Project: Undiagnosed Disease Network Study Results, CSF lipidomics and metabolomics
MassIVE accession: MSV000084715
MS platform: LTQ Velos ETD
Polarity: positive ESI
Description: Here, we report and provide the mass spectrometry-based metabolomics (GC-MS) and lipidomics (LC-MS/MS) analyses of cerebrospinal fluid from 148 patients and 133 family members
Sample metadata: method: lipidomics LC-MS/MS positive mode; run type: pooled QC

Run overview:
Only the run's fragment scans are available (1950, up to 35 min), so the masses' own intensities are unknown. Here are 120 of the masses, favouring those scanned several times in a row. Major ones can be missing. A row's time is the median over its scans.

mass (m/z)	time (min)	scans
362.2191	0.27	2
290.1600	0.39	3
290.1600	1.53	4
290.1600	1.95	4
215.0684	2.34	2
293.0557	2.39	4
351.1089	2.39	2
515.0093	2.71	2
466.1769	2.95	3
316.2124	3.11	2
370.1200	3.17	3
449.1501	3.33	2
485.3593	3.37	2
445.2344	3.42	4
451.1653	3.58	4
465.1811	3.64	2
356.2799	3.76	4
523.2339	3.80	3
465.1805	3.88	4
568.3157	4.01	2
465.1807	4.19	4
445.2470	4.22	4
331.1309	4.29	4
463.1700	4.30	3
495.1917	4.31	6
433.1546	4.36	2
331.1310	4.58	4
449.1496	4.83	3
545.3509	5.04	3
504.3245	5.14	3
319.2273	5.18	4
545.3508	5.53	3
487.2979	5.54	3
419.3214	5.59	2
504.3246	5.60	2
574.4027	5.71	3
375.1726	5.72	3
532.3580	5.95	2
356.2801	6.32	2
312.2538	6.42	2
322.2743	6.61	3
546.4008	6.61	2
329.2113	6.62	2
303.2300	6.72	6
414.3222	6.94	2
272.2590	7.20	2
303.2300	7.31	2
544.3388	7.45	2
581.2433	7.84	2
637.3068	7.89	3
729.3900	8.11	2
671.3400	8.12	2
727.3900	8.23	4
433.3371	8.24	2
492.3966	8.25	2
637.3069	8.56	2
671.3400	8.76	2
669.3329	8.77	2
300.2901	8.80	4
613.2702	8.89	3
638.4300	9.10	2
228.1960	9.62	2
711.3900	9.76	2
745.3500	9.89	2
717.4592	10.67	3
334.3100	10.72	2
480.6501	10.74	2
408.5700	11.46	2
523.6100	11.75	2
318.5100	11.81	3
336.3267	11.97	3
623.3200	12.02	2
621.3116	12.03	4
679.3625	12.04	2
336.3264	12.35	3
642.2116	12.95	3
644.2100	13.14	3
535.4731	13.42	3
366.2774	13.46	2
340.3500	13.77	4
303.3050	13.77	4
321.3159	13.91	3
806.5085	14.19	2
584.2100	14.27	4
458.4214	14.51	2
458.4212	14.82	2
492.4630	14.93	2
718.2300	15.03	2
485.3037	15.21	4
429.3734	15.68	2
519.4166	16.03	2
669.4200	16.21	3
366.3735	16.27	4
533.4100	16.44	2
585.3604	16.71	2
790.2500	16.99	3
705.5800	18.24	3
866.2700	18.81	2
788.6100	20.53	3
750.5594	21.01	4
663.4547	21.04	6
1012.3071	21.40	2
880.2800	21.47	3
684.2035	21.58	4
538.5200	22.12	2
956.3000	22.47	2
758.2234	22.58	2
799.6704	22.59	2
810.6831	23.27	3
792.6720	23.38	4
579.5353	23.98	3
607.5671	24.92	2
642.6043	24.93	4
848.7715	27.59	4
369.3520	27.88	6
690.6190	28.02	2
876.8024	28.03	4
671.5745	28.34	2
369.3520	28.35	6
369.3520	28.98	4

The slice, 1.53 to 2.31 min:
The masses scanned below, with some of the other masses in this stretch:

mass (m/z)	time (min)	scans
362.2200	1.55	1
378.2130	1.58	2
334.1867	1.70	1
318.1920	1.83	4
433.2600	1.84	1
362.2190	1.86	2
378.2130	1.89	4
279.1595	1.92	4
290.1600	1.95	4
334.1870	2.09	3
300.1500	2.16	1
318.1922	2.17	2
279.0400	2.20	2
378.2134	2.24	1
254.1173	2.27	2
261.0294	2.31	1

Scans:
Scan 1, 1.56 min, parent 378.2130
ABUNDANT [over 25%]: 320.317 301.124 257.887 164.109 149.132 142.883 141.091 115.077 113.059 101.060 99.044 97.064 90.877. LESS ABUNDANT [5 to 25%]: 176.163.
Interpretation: Best ion formula, uncertain: C17H32NO8+. Estimated probability 0.61.
Peak formulas, by exact mass:
- 97.064 = C6H9O+
- 99.044 = C5H7O2+
- 101.060 = C5H9O2+
- 113.059 = C6H9O2+
- 141.091 = C8H13O2+
- 149.132 = C11H17+

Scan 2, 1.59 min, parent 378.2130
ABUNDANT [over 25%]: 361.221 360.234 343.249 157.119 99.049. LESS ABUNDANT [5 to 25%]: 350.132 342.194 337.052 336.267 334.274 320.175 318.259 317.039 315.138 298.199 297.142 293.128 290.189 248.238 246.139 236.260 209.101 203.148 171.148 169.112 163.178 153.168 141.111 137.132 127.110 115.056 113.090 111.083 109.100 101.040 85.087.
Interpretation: Best ion formula, uncertain: C17H32NO8+. A better scan would help confirm this. Some main peaks are unassigned, so the spectrum may be mixed.

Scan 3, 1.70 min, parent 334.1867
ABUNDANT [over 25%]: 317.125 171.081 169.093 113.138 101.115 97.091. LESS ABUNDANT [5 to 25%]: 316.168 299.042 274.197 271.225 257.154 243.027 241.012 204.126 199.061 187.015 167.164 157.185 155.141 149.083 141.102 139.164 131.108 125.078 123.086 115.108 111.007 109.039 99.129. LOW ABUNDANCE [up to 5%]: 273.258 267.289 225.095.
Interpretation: Best ion formula, uncertain: C15H28NO7+. A better scan would help confirm this. Some main peaks are unassigned, so the spectrum may be mixed.

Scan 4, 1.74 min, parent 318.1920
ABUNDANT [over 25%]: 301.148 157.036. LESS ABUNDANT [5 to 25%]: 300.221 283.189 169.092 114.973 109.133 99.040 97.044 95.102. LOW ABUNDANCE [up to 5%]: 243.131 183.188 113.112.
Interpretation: Composition C15H28NO6+; not identified further. A better scan would help confirm this. Some main peaks are unassigned, so the spectrum may be mixed.

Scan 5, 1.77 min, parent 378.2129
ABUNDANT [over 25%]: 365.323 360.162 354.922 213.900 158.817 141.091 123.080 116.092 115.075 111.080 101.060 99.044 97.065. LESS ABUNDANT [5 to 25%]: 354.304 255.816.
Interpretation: C17H32NO8+; most likely C17H28O8 as [M+NH4]+. No structure assigned. A better scan would help confirm this. Estimated probability 0.70.
Peak formulas, by exact mass:
- 97.065 = C6H9O+
- 99.044 = C5H7O2+
- 101.060 = C5H9O2+
- 111.080 = C7H11O+
- 115.075 = C6H11O2+
- 123.080 = C8H11O+
- 141.091 = C8H13O2+

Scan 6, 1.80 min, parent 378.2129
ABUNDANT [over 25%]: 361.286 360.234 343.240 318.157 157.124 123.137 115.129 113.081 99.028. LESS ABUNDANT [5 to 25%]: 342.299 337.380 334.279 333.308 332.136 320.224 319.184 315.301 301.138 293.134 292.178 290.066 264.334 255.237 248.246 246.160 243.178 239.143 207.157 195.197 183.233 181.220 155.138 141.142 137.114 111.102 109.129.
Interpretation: Best ion formula, uncertain: C17H32NO8+. A better scan would help confirm this. Some main peaks are unassigned, so the spectrum may be mixed.

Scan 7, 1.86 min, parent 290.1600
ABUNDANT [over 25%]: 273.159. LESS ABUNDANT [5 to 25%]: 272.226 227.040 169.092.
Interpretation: Composition C13H24NO6+; not identified further. A better scan would help confirm this. Estimated probability 0.97.

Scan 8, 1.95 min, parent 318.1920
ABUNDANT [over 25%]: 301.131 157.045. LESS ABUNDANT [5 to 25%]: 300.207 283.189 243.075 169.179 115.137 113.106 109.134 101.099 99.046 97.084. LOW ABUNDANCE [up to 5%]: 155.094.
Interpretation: Composition C15H28NO6+; not identified further. A better scan would help confirm this. Some main peaks are unassigned, so the spectrum may be mixed.

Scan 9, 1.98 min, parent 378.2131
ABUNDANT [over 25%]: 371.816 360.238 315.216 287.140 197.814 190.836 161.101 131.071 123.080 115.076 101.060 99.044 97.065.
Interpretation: C17H32NO8+; most likely C17H28O8 as [M+NH4]+. No structure assigned. A better scan would help confirm this. Estimated probability 0.70.
Peak formulas, by exact mass:
- 97.065 = C6H9O+
- 99.044 = C5H7O2+
- 101.060 = C5H9O2+
- 115.076 = C6H11O2+
- 123.080 = C8H11O+
- 131.071 = C6H11O3+

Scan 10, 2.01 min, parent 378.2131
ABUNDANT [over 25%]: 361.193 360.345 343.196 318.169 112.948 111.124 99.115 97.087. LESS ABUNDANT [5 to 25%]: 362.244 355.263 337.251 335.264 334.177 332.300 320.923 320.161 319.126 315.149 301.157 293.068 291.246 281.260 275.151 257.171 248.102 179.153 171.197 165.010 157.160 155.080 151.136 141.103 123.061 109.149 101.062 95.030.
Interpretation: Best ion formula, uncertain: C17H32NO8+. A better scan would help confirm this.

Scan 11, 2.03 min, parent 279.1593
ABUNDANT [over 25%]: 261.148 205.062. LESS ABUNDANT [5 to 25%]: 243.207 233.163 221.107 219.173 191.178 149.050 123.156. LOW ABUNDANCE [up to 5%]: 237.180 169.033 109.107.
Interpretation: Best ion formula, uncertain: C16H23O4+.

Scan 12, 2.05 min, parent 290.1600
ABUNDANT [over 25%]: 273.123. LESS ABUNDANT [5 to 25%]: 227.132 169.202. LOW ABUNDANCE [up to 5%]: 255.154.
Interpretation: Composition C13H24NO6+; not identified further. A better scan would help confirm this. Some main peaks are unassigned, so the spectrum may be mixed.

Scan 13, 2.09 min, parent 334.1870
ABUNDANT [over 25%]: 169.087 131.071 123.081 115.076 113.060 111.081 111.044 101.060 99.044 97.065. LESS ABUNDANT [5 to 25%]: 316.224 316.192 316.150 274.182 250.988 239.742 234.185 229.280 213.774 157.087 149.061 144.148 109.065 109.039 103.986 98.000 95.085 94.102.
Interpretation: Best ion formula, uncertain: C15H28NO7+. The call may need more than this one scan. Estimated probability 0.79.
Peak formulas, by exact mass:
- 95.085 = C7H11+
- 97.065 = C6H9O+
- 98.000 = C4H2O3+•
- 99.044 = C5H7O2+
- 101.060 = C5H9O2+
- 109.065 = C7H9O+
- 111.044 = C6H7O2+
- 111.081 = C7H11O+
- 113.060 = C6H9O2+
- 115.076 = C6H11O2+
- 123.081 = C8H11O+
- 131.071 = C6H11O3+
- 157.087 = C8H13O3+
- 169.087 = C9H13O3+

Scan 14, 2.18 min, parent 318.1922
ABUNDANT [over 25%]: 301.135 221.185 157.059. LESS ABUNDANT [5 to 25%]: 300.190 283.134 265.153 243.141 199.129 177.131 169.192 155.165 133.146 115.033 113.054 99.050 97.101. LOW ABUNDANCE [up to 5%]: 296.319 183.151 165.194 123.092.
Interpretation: Composition C15H28NO6+; not identified further. A better scan would help confirm this. Some main peaks are unassigned, so the spectrum may be mixed.

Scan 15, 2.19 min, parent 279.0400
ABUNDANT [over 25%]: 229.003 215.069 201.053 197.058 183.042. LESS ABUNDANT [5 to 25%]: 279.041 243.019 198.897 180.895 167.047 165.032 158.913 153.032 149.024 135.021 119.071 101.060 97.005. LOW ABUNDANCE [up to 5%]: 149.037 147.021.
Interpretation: Neutral losses: 2 H2O to 243.019. Tentative formulas, best first: C6H17O8P2+ 0.55. The first would be C6H16O8P2 as [M+H]+. Assuming C6H17O8P2+: fragments: 243.019 C6H13O6P2+, 229.003 C5H11O6P2+, 197.058 C6H14O5P+, 183.042 C5H12O5P+, 167.047 C5H12O4P+, 165.032 C5H10O4P+, 153.032 C4H10O4P+, 149.037 C5H10O3P+, 147.021 C5H8O3P+, 135.021 C4H8O3P+, 119.071 C5H11O3+, 101.060 C5H9O2+, 97.005 CH6O3P+.

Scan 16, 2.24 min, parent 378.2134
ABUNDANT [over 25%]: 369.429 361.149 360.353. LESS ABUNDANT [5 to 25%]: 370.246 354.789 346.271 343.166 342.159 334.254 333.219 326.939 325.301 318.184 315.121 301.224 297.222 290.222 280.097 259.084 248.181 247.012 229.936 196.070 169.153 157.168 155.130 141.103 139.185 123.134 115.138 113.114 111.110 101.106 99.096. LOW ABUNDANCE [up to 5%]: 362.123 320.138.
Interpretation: Best ion formula, uncertain: C17H32NO8+. A better scan would help confirm this. Some main peaks are unassigned, so the spectrum may be mixed.

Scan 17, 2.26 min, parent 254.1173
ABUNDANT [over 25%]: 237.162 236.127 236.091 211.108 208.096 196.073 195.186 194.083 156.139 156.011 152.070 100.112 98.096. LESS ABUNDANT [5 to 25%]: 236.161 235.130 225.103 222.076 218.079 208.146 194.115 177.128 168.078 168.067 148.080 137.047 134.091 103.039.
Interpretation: Best ion formula, uncertain: C16H16NO2+. A better scan would help confirm this.

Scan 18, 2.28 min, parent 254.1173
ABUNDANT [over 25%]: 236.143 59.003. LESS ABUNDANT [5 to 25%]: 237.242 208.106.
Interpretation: Best ion formula, uncertain: C16H16NO2+. A better scan would help confirm this. Some main peaks are unassigned, so the spectrum may be mixed.

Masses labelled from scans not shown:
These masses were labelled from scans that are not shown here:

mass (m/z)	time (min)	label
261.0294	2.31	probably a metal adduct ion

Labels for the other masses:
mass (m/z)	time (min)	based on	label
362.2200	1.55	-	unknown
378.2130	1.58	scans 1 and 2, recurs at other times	tentatively C17H32NO8+ (perhaps background, or a peak's tail)
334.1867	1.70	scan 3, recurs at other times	tentatively C15H28NO7+ (the spectrum may be mixed) (perhaps background, or a peak's tail)
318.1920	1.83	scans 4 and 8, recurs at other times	probably C15H28NO6+ (the spectrum may be mixed) (perhaps background, or a peak's tail)
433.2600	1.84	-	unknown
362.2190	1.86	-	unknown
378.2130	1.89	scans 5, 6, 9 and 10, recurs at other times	probably C17H28O8 [M+NH4]+ (perhaps background, or a peak's tail)
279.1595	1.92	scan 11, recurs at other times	tentatively C16H23O4+ (perhaps background, or a peak's tail)
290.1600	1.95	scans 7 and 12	probably C13H24NO6+
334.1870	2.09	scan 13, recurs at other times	tentatively C15H28NO7+ (perhaps background, or a peak's tail)
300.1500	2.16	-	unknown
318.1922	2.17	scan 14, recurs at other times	probably C15H28NO6+ (the spectrum may be mixed) (perhaps background, or a peak's tail)
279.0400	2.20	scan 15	unknown
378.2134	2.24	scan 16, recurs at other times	tentatively C17H32NO8+ (the spectrum may be mixed) (perhaps background, or a peak's tail)
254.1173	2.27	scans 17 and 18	tentatively C16H16NO2+